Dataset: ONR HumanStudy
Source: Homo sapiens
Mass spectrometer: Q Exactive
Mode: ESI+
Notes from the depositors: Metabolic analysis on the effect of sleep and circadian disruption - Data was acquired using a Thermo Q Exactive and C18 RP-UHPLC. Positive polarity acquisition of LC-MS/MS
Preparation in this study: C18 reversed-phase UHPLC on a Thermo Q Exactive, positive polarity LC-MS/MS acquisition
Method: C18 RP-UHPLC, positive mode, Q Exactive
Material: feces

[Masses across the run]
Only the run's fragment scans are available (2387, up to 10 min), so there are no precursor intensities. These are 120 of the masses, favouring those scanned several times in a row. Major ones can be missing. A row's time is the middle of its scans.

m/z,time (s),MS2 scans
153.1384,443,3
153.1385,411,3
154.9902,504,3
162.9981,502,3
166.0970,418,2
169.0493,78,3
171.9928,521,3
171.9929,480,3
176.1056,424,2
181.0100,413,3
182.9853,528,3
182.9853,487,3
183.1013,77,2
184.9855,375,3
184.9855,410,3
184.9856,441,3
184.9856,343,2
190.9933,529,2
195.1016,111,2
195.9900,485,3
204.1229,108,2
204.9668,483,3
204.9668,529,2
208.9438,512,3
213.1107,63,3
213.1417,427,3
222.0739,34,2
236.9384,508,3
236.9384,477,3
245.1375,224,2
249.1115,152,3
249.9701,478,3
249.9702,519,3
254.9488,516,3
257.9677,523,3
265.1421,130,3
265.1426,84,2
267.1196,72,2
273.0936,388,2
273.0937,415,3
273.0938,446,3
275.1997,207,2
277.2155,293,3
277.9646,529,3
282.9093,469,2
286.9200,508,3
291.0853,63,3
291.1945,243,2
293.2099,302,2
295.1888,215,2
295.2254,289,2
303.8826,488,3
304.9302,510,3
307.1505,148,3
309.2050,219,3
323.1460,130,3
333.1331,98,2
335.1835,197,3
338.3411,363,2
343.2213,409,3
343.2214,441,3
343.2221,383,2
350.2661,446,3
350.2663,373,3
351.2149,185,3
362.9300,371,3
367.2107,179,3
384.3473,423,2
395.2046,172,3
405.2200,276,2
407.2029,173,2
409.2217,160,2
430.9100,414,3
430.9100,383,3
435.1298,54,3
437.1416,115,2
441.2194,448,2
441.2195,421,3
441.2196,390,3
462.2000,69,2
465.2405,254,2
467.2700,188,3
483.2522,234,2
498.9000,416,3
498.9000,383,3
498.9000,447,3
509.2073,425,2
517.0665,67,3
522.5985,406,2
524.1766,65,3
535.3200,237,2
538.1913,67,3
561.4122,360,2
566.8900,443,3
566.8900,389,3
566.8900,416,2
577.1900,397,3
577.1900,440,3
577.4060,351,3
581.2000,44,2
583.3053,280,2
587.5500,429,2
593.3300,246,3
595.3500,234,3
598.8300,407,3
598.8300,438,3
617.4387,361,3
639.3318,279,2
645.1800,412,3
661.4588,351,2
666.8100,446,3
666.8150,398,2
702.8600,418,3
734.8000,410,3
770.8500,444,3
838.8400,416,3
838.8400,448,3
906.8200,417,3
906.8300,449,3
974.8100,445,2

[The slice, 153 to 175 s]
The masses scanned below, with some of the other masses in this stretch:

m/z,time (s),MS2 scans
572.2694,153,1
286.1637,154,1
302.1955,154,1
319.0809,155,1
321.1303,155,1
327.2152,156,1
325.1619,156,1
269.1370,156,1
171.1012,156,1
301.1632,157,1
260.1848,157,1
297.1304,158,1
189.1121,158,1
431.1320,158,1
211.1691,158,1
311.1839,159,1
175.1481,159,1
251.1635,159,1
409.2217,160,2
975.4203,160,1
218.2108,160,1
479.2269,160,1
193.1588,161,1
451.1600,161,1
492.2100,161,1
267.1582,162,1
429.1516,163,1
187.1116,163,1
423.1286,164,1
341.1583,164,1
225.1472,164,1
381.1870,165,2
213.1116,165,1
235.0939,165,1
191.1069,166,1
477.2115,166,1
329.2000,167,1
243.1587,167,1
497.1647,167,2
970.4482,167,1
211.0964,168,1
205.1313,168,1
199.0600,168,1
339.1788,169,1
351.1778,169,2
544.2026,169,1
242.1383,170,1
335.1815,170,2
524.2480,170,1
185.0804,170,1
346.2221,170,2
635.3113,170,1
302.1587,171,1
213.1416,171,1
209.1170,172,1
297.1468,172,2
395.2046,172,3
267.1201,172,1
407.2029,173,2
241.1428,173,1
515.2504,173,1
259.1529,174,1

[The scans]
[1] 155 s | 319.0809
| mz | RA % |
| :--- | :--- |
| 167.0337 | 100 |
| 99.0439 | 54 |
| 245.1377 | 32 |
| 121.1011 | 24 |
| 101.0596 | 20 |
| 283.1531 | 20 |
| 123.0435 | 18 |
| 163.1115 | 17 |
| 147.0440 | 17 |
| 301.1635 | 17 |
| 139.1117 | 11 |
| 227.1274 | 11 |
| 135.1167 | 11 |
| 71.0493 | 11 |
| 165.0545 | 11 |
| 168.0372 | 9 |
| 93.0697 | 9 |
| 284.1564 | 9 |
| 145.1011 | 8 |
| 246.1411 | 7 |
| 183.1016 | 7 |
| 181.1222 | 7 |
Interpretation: Ion C16H15O7+, likely [M+H]+ of C16H14O7; structure open. Confidence 0.91. Class: Flavonoids.
Annotated peaks: 71.0493: C4H7O+ | 93.0697: C7H9+ | 99.0439: C5H7O2+ | 101.0596: C5H9O2+ | 123.0435: C7H7O2+ (C9H8O5 lost) | 147.0440: C9H7O2+ (C7H8O5 lost) | 165.0545: C9H9O3+ (C7H6O4 lost) | 167.0337: C8H7O4+ (C8H8O3 lost)
Ranked candidates for C16H14O7 [M+H]+: 0.09 O=Cc1c(O)cc(O)c2c1OC(c1ccc(O)c(O)c1)C(O)C2 | 0.08 O=Cc1c(O)cc2c(c1O)CC(O)C(c1ccc(O)c(O)c1)O2 | 0.83 none of these

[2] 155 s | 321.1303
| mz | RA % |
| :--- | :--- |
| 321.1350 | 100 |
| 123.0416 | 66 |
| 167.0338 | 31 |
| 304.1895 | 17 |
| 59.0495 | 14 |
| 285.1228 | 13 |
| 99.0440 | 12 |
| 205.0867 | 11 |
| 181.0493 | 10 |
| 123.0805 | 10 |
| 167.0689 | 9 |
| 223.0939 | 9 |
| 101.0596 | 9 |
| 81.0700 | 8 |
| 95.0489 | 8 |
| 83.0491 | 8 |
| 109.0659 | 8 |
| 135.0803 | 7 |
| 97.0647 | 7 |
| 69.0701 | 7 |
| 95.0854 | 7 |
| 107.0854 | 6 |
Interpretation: Fragments with one fitting formula: 109.0659 C7H9O+, 107.0854 C8H11+, 95.0854 C7H11+, 81.0700 C6H9+, 69.0701 C5H9+, 59.0495 C3H7O+. Formula: undetermined. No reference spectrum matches.

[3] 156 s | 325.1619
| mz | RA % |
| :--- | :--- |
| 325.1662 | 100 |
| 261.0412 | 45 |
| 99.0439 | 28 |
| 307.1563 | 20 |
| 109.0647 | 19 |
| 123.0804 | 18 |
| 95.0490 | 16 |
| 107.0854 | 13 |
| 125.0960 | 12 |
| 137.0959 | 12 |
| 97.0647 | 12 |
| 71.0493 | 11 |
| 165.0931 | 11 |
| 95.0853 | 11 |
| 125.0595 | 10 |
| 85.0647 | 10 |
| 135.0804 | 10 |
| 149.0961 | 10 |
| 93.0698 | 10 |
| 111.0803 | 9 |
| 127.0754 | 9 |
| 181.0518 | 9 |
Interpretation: Fragments with one fitting formula: 107.0854 C8H11+, 95.0853 C7H11+, 93.0698 C7H9+. Formula: undetermined. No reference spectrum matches.

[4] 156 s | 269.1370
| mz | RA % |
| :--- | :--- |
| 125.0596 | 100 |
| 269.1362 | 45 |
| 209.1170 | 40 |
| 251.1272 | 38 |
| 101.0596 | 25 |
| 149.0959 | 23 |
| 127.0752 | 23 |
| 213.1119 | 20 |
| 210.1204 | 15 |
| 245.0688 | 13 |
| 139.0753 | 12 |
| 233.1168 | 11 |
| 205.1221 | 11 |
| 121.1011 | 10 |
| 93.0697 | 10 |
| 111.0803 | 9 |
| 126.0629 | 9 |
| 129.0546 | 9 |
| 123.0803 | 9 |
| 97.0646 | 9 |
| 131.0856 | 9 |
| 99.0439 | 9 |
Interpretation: Ion formula C14H21O5+; adduct and structure open. Confidence 0.98.
Annotated peaks: 93.0697: C7H9+ (C7H12O5 lost) | 97.0646: C6H9O+ (C8H12O4 lost) | 99.0439: C5H7O2+ (C9H14O3 lost) | 101.0596: C5H9O2+ (C9H12O3 lost) | 111.0803: C7H11O+ (C7H10O4 lost) | 125.0596: C7H9O2+ (C7H12O3 lost) | 127.0752: C7H11O2+ (C7H10O3 lost) | 129.0546: C6H9O3+ (C8H12O2 lost) | 131.0856: C10H11+ (C4H10O5 lost) | 139.0753: C8H11O2+ (C6H10O3 lost) | 205.1221: C13H17O2+ (CH2O2 + H2O lost) | 209.1170: C12H17O3+ (C2H4O2 lost) | 213.1119: C11H17O4+ (C3H4O lost) | 233.1168: C14H17O3+ (2 H2O lost) | 251.1272: C14H19O4+ (H2O lost) | 269.1362: precursor

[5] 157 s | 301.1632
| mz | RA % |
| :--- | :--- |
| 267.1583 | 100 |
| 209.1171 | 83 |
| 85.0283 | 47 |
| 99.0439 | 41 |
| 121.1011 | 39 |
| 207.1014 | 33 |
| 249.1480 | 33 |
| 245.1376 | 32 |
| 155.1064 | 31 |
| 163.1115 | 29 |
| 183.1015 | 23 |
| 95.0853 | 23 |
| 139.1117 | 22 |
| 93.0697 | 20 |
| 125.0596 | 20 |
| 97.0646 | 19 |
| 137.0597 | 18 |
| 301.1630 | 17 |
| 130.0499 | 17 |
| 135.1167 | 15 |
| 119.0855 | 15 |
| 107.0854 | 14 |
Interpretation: Ion formula C15H25O6+; adduct and structure open. Confidence 0.93.
Annotated peaks: 85.0283: C4H5O2+ | 93.0697: C7H9+ | 95.0853: C7H11+ | 97.0646: C6H9O+ | 99.0439: C5H7O2+ | 107.0854: C8H11+ (C7H14O6 lost) | 119.0855: C9H11+ (C6H14O6 lost) | 125.0596: C7H9O2+ (C8H16O4 lost) | 135.1167: C10H15+ (C5H10O6 lost) | 137.0597: C8H9O2+ (C7H16O4 lost) | 139.1117: C9H15O+ (C6H10O5 lost) | 155.1064: C9H15O2+ (C6H10O4 lost) | 163.1115: C11H15O+ (C4H10O5 lost) | 183.1015: C10H15O3+ (C5H10O3 lost) | 207.1014: C12H15O3+ | 209.1171: C12H17O3+ (C3H8O3 lost) | 245.1376: C12H21O5+ (C3H4O lost) | 301.1630: precursor

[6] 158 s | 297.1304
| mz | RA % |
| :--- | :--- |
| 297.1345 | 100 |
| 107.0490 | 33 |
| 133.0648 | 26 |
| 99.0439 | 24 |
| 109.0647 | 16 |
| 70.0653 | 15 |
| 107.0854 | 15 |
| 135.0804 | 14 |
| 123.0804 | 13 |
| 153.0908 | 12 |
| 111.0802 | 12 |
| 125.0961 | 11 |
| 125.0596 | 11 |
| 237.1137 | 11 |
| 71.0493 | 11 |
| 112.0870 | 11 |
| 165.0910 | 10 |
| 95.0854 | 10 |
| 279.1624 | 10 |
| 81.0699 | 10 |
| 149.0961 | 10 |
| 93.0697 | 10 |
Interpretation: Fragments with one fitting formula: 107.0854 C8H11+, 95.0854 C7H11+, 93.0697 C7H9+, 81.0699 C6H9+, 70.0653 C4H8N+. Possible markers: 70.0653 (proline immonium). Formula: undetermined. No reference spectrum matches.

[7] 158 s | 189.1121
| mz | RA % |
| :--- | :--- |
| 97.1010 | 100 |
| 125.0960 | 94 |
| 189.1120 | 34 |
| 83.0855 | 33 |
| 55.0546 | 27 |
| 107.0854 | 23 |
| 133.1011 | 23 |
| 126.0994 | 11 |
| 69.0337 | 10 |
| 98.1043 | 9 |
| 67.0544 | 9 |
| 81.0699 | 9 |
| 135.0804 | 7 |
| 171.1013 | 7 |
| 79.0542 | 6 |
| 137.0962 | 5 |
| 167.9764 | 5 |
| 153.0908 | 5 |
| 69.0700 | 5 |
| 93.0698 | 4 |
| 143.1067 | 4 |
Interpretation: [M+H]+, C9H16O4, C(=O)(O)CCCCCCCC(=O)O, Azelaic acid [level 2] Lipid shorthand: FA 9:1;O2. (Lipids and lipid-like molecules > Fatty Acyls).
Annotated peaks: 55.0546: C4H7+ (C5H10O4 lost) | 67.0544: C5H7+ (C4H10O4 lost) | 69.0337: C4H5O+ (C5H12O3 lost) | 69.0700: C5H9+ (C4H8O4 lost) | 79.0542: C6H7+ | 81.0699: C6H9+ (C3H8O4 lost) | 83.0855: C6H11+ (C3H6O4 lost) | 93.0698: C7H9+ | 97.1010: C7H13+ (C2H4O4 lost) | 107.0854: C8H11+ | 143.1067: C8H15O2+ (CH2O2 lost) | 153.0908: C9H13O2+ (2 H2O lost) | 171.1013: C9H15O3+ (H2O lost) | 189.1120: precursor

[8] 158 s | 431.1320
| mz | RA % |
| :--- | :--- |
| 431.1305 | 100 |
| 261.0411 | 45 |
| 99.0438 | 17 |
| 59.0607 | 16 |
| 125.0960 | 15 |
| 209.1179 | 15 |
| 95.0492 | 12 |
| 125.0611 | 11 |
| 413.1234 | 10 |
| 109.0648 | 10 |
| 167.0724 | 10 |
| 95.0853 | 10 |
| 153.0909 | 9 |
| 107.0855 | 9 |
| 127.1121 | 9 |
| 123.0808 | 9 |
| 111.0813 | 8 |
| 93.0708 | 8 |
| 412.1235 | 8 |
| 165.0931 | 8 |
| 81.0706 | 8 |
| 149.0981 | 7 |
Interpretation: Mass differences fit H2O to 413.1234. Fragments with one fitting formula: 111.0813 C7H11O+, 107.0855 C8H11+, 95.0853 C7H11+, 93.0708 C7H9+, 81.0706 C6H9+, 59.0607 C2H7N2+. Formula: undetermined. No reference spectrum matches.

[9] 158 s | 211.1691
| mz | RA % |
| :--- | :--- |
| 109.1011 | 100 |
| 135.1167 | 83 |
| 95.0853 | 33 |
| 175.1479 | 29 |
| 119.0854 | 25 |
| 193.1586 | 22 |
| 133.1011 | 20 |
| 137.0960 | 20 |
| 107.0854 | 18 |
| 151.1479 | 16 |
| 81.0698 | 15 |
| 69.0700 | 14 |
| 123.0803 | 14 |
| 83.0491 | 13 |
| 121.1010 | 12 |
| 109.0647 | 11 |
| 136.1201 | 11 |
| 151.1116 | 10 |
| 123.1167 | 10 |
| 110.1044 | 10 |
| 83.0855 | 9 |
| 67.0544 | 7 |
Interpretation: Ion C13H23O2+, likely [M+H]+ of C13H22O2; structure open. Confidence 0.83.
Annotated peaks: 67.0544: C5H7+ (C8H16O2 lost) | 69.0700: C5H9+ (C8H14O2 lost) | 81.0698: C6H9+ (C7H14O2 lost) | 83.0491: C5H7O+ (C8H16O lost) | 83.0855: C6H11+ (C7H12O2 lost) | 95.0853: C7H11+ (C6H12O2 lost) | 107.0854: C8H11+ (C5H12O2 lost) | 109.0647: C7H9O+ (C6H14O lost) | 109.1011: C8H13+ (C5H10O2 lost) | 123.1167: C9H15+ (C4H8O2 lost) | 133.1011: C10H13+ | 135.1167: C10H15+ (C3H8O2 lost) | 137.0960: C9H13O+ (C4H10O lost) | 151.1116: C10H15O+ (C3H8O lost) | 151.1479: C11H19+ (C2H4O2 lost) | 175.1479: C13H19+ (2 H2O lost) | 193.1586: C13H21O+ (H2O lost)

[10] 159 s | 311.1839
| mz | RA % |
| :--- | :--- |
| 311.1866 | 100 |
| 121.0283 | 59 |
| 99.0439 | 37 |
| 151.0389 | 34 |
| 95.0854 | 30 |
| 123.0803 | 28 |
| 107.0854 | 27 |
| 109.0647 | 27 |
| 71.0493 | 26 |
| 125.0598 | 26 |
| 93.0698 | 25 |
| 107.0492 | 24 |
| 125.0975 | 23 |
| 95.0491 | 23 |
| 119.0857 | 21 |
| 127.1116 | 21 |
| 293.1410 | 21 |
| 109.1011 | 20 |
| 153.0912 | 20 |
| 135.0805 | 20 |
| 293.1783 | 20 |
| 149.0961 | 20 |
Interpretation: Best ion formula, uncertain: C17H27O5+. Confidence 0.69.
Annotated peaks: 71.0493: C4H7O+ | 93.0698: C7H9+ | 95.0491: C6H7O+ | 95.0854: C7H11+ | 99.0439: C5H7O2+ | 107.0492: C7H7O+ | 107.0854: C8H11+ | 109.0647: C7H9O+ | 109.1011: C8H13+ | 119.0857: C9H11+ (C8H16O5 lost) | 121.0283: C7H5O2+ (C10H22O3 lost) | 125.0598: C7H9O2+ (C10H18O3 lost) | 127.1116: C8H15O+ (C9H12O4 lost) | 151.0389: C8H7O3+ (C9H20O2 lost) | 153.0912: C9H13O2+ (C8H14O3 lost) | 311.1866: precursor

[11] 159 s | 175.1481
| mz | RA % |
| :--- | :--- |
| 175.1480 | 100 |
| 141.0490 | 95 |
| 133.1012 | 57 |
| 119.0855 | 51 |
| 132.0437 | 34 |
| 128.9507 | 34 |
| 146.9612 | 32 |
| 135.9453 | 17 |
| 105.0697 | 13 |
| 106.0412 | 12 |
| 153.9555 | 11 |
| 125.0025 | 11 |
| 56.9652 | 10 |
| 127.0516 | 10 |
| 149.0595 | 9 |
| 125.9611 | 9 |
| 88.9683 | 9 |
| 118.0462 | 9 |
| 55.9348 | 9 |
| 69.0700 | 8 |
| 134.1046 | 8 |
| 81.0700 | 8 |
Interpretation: Ion formula C13H19+; adduct and structure open. Some main peaks are unassigned, so the spectrum may be mixed.

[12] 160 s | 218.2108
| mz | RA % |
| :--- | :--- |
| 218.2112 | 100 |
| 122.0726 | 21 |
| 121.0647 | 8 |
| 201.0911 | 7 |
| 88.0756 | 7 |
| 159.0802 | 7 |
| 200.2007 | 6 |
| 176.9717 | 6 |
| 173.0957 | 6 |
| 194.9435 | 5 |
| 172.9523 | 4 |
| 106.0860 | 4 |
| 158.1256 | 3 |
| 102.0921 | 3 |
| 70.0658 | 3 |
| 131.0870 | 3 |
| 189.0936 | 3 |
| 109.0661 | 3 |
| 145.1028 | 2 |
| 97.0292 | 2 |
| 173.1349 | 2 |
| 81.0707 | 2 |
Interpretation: Best ion formula, uncertain: C12H28NO2+.

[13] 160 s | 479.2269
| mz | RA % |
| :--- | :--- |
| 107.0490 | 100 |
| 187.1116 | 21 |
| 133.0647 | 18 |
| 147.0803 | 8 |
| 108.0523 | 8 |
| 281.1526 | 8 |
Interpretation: [M+H]+ of C25H34O9; a weak lead is OCC1OC(OC(CCc2ccc(O)cc2)CC(O)CCc2ccc(O)cc2)C(O)C(O)C1O or something close to it. Confidence 0.61.
Annotated peaks: 107.0490: C7H7O+ | 133.0647: C9H9O+ | 147.0803: C10H11O+ | 187.1116: C13H15O+ | 281.1526: C19H21O2+ (C6H14O7 lost)

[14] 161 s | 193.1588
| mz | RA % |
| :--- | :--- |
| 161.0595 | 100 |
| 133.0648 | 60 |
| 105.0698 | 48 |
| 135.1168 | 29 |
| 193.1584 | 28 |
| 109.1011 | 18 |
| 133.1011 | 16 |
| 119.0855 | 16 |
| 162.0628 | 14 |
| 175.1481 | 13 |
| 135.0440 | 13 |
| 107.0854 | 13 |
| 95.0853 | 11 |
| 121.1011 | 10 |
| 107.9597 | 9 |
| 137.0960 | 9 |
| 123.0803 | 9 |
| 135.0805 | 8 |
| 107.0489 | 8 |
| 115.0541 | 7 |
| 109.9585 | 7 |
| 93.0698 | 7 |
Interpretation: Elutes with scan 9, and the two masses fit one molecule, C13H22O2, as [M+H]+ there and [M+H-H2O]+ here. So this ion is probably C13H21O+.

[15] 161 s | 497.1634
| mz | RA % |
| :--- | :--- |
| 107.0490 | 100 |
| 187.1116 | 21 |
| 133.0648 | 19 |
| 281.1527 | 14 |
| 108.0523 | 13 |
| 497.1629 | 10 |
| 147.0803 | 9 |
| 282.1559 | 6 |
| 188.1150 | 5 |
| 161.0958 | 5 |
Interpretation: Ion C21H30NaO12+, likely [M+Na]+ of C21H30O12; structure open. This scan alone may not settle the call. Confidence 0.92.
Annotated peaks: 107.0490: C7H7O+ | 133.0648: C9H9O+ | 147.0803: C10H11O+ | 161.0958: C11H13O+ | 187.1116: C13H15O+ | 497.1629: precursor

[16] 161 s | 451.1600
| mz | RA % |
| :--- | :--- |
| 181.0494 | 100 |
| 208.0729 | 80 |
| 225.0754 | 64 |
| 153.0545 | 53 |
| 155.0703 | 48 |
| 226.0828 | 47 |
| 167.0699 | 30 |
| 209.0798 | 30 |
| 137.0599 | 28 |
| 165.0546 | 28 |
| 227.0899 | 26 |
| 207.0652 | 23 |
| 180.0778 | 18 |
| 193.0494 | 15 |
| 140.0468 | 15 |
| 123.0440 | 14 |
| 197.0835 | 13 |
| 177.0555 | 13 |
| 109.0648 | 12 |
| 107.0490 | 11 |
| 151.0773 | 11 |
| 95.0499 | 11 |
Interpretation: Ion formula C22H27O10+; adduct and structure open. Confidence 0.99. Class: Organooxygen compounds.
Annotated peaks: 95.0499: C6H7O+ | 107.0490: C7H7O+ | 109.0648: C7H9O+ | 123.0440: C7H7O2+ | 137.0599: C8H9O2+ | 153.0545: C8H9O3+ | 155.0703: C8H11O3+ | 165.0546: C9H9O3+ | 167.0699: C9H11O3+ | 177.0555: C10H9O3+ | 181.0494: C9H9O4+ | 193.0494: C10H9O4+ | 207.0652: C11H11O4+ | 209.0798: C11H13O4+ | 225.0754: C11H13O5+ | 227.0899: C11H15O5+

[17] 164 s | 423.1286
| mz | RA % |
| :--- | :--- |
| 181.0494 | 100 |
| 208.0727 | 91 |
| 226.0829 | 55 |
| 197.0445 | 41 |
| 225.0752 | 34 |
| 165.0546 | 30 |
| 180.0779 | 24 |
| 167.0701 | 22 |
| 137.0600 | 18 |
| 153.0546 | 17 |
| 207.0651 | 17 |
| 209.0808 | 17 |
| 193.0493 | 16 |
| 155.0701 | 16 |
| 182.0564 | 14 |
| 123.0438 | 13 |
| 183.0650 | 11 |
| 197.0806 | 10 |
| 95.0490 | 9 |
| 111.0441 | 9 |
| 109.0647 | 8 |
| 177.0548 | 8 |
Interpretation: Ion C20H23O10+, likely [M+H]+ of C20H22O10; structure open. Confidence 0.97.
Annotated peaks: 95.0490: C6H7O+ | 109.0647: C7H9O+ | 111.0441: C6H7O2+ | 123.0438: C7H7O2+ | 137.0600: C8H9O2+ | 153.0546: C8H9O3+ | 155.0701: C8H11O3+ | 165.0546: C9H9O3+ | 167.0701: C9H11O3+ | 177.0548: C10H9O3+ | 181.0494: C9H9O4+ | 183.0650: C9H11O4+ | 193.0493: C10H9O4+ | 197.0445: C9H9O5+ | 197.0806: C10H13O4+ | 207.0651: C11H11O4+ | 209.0808: C11H13O4+ | 225.0752: C11H13O5+ (C9H10O5 lost)
Ranked candidates for C20H22O10 [M+H]+: 0.47 COc1cc(C(=O)C(CO)Oc2c(OC)cc(C(=O)O)cc2OC)cc(OC)c1O | 0.53 none of these

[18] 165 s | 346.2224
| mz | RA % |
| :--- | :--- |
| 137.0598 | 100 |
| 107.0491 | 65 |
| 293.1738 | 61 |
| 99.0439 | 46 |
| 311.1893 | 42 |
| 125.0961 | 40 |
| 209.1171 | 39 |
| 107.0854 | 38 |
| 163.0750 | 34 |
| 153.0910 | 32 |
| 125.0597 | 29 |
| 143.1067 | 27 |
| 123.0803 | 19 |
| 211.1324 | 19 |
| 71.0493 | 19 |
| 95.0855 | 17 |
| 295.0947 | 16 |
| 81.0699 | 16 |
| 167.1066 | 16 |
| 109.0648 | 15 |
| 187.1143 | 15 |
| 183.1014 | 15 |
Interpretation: Ion C17H32NO6+, likely [M+NH4]+ of C17H28O6; structure open. Confidence 0.95.
Annotated peaks: 71.0493: C4H7O+ | 81.0699: C6H9+ | 95.0855: C7H11+ | 99.0439: C5H7O2+ | 107.0491: C7H7O+ | 107.0854: C8H11+ | 109.0648: C7H9O+ | 125.0597: C7H9O2+ | 137.0598: C8H9O2+ | 143.1067: C8H15O2+ | 153.0910: C9H13O2+ (C8H19NO4 lost) | 163.0750: C10H11O2+ | 167.1066: C10H15O2+ (C7H17NO4 lost) | 183.1014: C10H15O3+ (C7H17NO3 lost) | 211.1324: C12H19O3+ (C5H13NO3 lost) | 293.1738: C17H25O4+ (2 H2O + NH3 lost)

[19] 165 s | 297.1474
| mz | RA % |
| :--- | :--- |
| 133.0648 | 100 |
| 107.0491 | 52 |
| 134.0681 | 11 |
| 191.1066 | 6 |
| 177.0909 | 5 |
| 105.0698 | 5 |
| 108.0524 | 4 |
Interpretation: Ion formula C19H21O3+; adduct and structure open. Confidence 0.97.
Annotated peaks: 105.0698: C8H9+ (C11H12O3 lost) | 107.0491: C7H7O+ (C12H14O2 lost) | 133.0648: C9H9O+ (C10H12O2 lost) | 177.0909: C11H13O2+ (C8H8O lost) | 191.1066: C12H15O2+ (C7H6O lost)

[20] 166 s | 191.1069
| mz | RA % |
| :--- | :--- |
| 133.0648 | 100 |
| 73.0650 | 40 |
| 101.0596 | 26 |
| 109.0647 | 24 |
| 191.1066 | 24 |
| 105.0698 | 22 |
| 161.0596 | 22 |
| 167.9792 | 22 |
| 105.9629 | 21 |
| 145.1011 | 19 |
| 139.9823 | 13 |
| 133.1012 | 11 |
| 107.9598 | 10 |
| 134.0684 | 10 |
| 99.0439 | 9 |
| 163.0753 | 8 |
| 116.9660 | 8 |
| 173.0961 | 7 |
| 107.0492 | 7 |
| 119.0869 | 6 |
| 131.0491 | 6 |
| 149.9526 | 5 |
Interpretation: Ion formula C12H15O2+; adduct and structure open. Confidence 1.00.
Annotated peaks: 73.0650: C4H9O+ (C8H6O lost) | 99.0439: C5H7O2+ (C7H8 lost) | 101.0596: C5H9O2+ (C7H6 lost) | 105.0698: C8H9+ (C4H6O2 lost) | 107.0492: C7H7O+ (C5H8O lost) | 109.0647: C7H9O+ (C5H6O lost) | 131.0491: C9H7O+ (C3H8O lost) | 133.0648: C9H9O+ (C3H6O lost) | 133.1012: C10H13+ (C2H2O2 lost) | 145.1011: C11H13+ (CH2O2 lost) | 161.0596: C10H9O2+ (C2H6 lost) | 163.0753: C10H11O2+ (C2H4 lost) | 173.0961: C12H13O+ (H2O lost) | 191.1066: precursor

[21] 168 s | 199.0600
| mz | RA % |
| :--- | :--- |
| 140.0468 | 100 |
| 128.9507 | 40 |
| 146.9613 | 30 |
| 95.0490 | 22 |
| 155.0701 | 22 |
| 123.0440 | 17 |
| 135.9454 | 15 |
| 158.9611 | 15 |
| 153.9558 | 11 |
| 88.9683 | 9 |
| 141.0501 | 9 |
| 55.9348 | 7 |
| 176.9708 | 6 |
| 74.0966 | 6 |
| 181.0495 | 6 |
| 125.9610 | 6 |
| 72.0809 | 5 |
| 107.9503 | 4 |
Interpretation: Ion C9H11O5+, likely [M+H]+ of C9H10O5; structure open. Confidence 0.96. Class: Benzene and substituted derivatives.
Annotated peaks: 95.0490: C6H7O+ (C3H4O4 lost) | 123.0440: C7H7O2+ (C2H4O3 lost) | 155.0701: C8H11O3+ (CO2 lost) | 181.0495: C9H9O4+ (H2O lost)

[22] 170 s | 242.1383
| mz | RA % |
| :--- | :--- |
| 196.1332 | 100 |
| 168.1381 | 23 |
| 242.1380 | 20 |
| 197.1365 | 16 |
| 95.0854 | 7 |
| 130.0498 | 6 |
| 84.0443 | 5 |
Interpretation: Ion C12H20NO4+, likely [M+H]+ of C12H19NO4; structure open. Confidence 0.86. Class: Carboxylic acids and derivatives.
Annotated peaks: 84.0443: C4H6NO+ (C8H14O3 lost) | 95.0854: C7H11+ (C5H9NO4 lost) | 130.0498: C5H8NO3+ (C7H12O lost) | 168.1381: C10H18NO+ (C2H2O3 lost) | 196.1332: C11H18NO2+ (CH2O2 lost) | 242.1380: precursor

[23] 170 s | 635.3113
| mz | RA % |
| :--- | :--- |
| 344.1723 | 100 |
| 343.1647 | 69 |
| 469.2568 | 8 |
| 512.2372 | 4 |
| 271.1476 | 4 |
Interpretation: Best ion formula, uncertain: C34H43N4O8+. Confidence 0.53.
Annotated peaks: 343.1647: C19H23N2O4+ | 512.2372: C27H34N3O7+ (C7H9NO lost)

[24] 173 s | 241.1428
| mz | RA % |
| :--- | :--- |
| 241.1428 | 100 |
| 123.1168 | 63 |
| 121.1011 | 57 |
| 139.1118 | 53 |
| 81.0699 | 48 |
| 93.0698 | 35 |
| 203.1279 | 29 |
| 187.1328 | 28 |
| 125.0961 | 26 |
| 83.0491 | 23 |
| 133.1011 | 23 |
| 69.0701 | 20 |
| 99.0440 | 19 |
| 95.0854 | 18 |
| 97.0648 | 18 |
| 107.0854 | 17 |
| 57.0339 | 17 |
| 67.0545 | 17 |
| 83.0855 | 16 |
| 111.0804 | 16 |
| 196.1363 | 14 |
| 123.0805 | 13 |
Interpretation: Ion formula C13H21O4+; adduct and structure open. Confidence 0.98.
Annotated peaks: 57.0339: C3H5O+ (C10H16O3 lost) | 67.0545: C5H7+ (C8H14O4 lost) | 69.0701: C5H9+ (C8H12O4 lost) | 81.0699: C6H9+ (C7H12O4 lost) | 83.0491: C5H7O+ (C8H14O3 lost) | 83.0855: C6H11+ (C7H10O4 lost) | 93.0698: C7H9+ (C6H12O4 lost) | 95.0854: C7H11+ (C6H10O4 lost) | 97.0648: C6H9O+ (C7H12O3 lost) | 99.0440: C5H7O2+ (C8H14O2 lost) | 107.0854: C8H11+ (C5H10O4 lost) | 111.0804: C7H11O+ (C6H10O3 lost) | 123.1168: C9H15+ (C4H6O4 lost) | 133.1011: C10H13+ (C3H8O4 lost) | 139.1118: C9H15O+ (C4H6O3 lost) | 187.1328: C10H19O3+ (C3H2O lost) | 203.1279: C10H19O4+ (C3H2 lost) | 241.1428: precursor
Ranked candidates for C13H20O4 [M+H]+: 0.12 C#CCOC(=O)CCCCCCCCC(=O)O (in silico) | 0.88 none of these

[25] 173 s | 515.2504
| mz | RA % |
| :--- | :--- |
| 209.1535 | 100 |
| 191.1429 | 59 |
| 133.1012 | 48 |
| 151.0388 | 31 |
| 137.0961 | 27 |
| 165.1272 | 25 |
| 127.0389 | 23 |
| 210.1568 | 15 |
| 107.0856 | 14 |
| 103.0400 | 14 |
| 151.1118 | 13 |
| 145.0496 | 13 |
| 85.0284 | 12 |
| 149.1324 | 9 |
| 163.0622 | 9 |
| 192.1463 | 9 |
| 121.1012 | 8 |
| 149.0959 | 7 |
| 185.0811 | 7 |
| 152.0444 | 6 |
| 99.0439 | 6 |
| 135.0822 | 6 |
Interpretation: Ion C25H39O11+, likely [M+H]+ of C25H38O11; structure open. Confidence 0.97. Class: Saccharolipids.
Annotated peaks: 85.0284: C4H5O2+ | 99.0439: C5H7O2+ | 103.0400: C4H7O3+ | 107.0856: C8H11+ | 127.0389: C6H7O3+ | 133.1012: C10H13+ | 137.0961: C9H13O+ | 145.0496: C6H9O4+ | 149.1324: C11H17+ | 151.0388: C8H7O3+ | 151.1118: C10H15O+ | 165.1272: C11H17O+ | 185.0811: C9H13O4+ | 191.1429: C13H19O+ | 209.1535: C13H21O2+
Ranked candidates for C25H38O11 [M+H]+: 0.08 CC1=CC(=O)CC(C)(C)C1C=CC(C)OC1OC(CO)C(O)C(OC(=O)CC(C)(O)CC(=O)O)C1O (in silico) | 0.07 CC1=CC(=O)CC(C)(C)C1C=CC(C)OC1OC(COC(=O)CC(C)(O)CC(=O)O)C(O)C(O)C1O (in silico) | 0.85 none of these

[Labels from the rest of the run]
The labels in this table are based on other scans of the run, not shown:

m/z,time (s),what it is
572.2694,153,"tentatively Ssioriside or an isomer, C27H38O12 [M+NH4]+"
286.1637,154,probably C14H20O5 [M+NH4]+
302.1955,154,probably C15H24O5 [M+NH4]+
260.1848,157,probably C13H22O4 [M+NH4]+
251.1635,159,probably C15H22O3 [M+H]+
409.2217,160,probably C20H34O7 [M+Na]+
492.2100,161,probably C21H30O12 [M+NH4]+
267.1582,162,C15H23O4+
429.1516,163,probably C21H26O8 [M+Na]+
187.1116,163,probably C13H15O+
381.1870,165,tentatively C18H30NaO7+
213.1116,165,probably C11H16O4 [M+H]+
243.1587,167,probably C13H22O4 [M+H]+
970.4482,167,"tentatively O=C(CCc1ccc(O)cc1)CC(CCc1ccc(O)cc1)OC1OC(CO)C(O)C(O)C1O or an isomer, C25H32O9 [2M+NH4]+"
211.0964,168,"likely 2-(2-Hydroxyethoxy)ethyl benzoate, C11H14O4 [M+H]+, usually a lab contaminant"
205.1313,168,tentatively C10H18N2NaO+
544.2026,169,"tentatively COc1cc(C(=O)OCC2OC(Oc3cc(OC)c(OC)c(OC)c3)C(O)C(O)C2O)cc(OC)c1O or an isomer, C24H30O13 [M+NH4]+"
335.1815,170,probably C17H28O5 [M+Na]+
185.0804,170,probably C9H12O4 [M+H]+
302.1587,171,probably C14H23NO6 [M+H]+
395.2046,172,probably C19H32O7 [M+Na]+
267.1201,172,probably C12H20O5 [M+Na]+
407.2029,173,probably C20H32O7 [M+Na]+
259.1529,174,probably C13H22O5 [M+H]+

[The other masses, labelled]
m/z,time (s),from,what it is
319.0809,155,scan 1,probably C16H14O7 [M+H]+
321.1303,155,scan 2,unlabelled
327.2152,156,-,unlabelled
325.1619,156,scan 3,unlabelled
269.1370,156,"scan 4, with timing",probably [M+H]+ of the molecule that gives 286.1637 (C14H20O5)
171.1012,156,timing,probably [M+H-H2O]+ of the molecule that gives 189.1121 (putatively Azelaic acid)
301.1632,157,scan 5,C15H25O6+
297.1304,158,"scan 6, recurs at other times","unlabelled (perhaps background, or a peak's tail)"
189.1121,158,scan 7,"putatively Azelaic acid, C9H16O4 [M+H]+"
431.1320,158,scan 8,unlabelled
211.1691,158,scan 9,probably C13H22O2 [M+H]+
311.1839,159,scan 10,tentatively C17H27O5+
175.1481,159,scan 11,probably C13H19+ (the spectrum may be mixed)
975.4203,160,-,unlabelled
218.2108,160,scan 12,tentatively C12H28NO2+
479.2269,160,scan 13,"tentatively OCC1OC(OC(CCc2ccc(O)cc2)CC(O)CCc2ccc(O)cc2)C(O)C(O)C1O or an isomer, C25H34O9 [M+H]+"
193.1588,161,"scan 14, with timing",probably [M+H-H2O]+ of the molecule that gives 211.1691 (C13H22O2)
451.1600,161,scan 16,C22H27O10+
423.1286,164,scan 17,probably C20H22O10 [M+H]+
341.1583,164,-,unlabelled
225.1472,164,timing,probably [M+H-H2O]+ of the molecule that gives 243.1587 (C13H22O4)
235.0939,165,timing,probably [M+Na]+ of the molecule that gives 213.1116 (C11H16O4)
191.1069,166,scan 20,C12H15O2+
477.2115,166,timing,probably [M+H]+ of the molecule that gives 970.4482 (C25H32O9)
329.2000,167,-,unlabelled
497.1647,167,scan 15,probably C21H30O12 [M+Na]+
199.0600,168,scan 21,probably C9H10O5 [M+H]+
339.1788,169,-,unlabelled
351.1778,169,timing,probably [M+Na]+ of the molecule that gives 346.2221 (C17H28O6)
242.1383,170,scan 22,probably C12H19NO4 [M+H]+
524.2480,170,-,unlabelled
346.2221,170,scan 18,probably C17H28O6 [M+NH4]+
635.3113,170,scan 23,tentatively C34H43N4O8+
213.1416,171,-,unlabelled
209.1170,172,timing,probably [M+H-2H2O]+ of the molecule that gives 267.1201 (C12H20O5)
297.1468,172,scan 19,C19H21O3+
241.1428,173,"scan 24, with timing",probably [M+H-H2O]+ of the molecule that gives 259.1529 (C13H22O5)
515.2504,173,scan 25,probably C25H38O11 [M+H]+

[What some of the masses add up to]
- At 154 s, 2 masses probably come from one molecule, C14H20O5: 286.1637 [M+NH4]+ and 269.1370 [M+H]+.
- At 158 s, 2 masses probably come from one molecule, putatively Azelaic acid (C9H16O4): 189.1121 [M+H]+ and 171.1012 [M+H-H2O]+.
- At 158 s, 2 masses probably come from one molecule, C13H22O2: 211.1691 [M+H]+ and 193.1588 [M+H-H2O]+.
- At 165 s, 2 masses probably come from one molecule, C11H16O4: 213.1116 [M+H]+ and 235.0939 [M+Na]+.
- At 167 s, 2 masses probably come from one molecule, C13H22O4: 243.1587 [M+H]+ and 225.1472 [M+H-H2O]+.
- At 167 s, 2 masses probably come from one molecule, tentatively O=C(CCc1ccc(O)cc1)CC(CCc1ccc(O)cc1)OC1OC(CO)C(O)C(O)C1O or an isomer (C25H32O9): 970.4482 [2M+NH4]+ and 477.2115 [M+H]+.
- At 170 s, 2 masses probably come from one molecule, C17H28O6: 346.2221 [M+NH4]+ and 351.1778 [M+Na]+.
- At 172 s, 2 masses probably come from one molecule, C12H20O5: 267.1201 [M+Na]+ and 209.1170 [M+H-2H2O]+.
- At 174 s, 2 masses probably come from one molecule, C13H22O5: 259.1529 [M+H]+ and 241.1428 [M+H-H2O]+.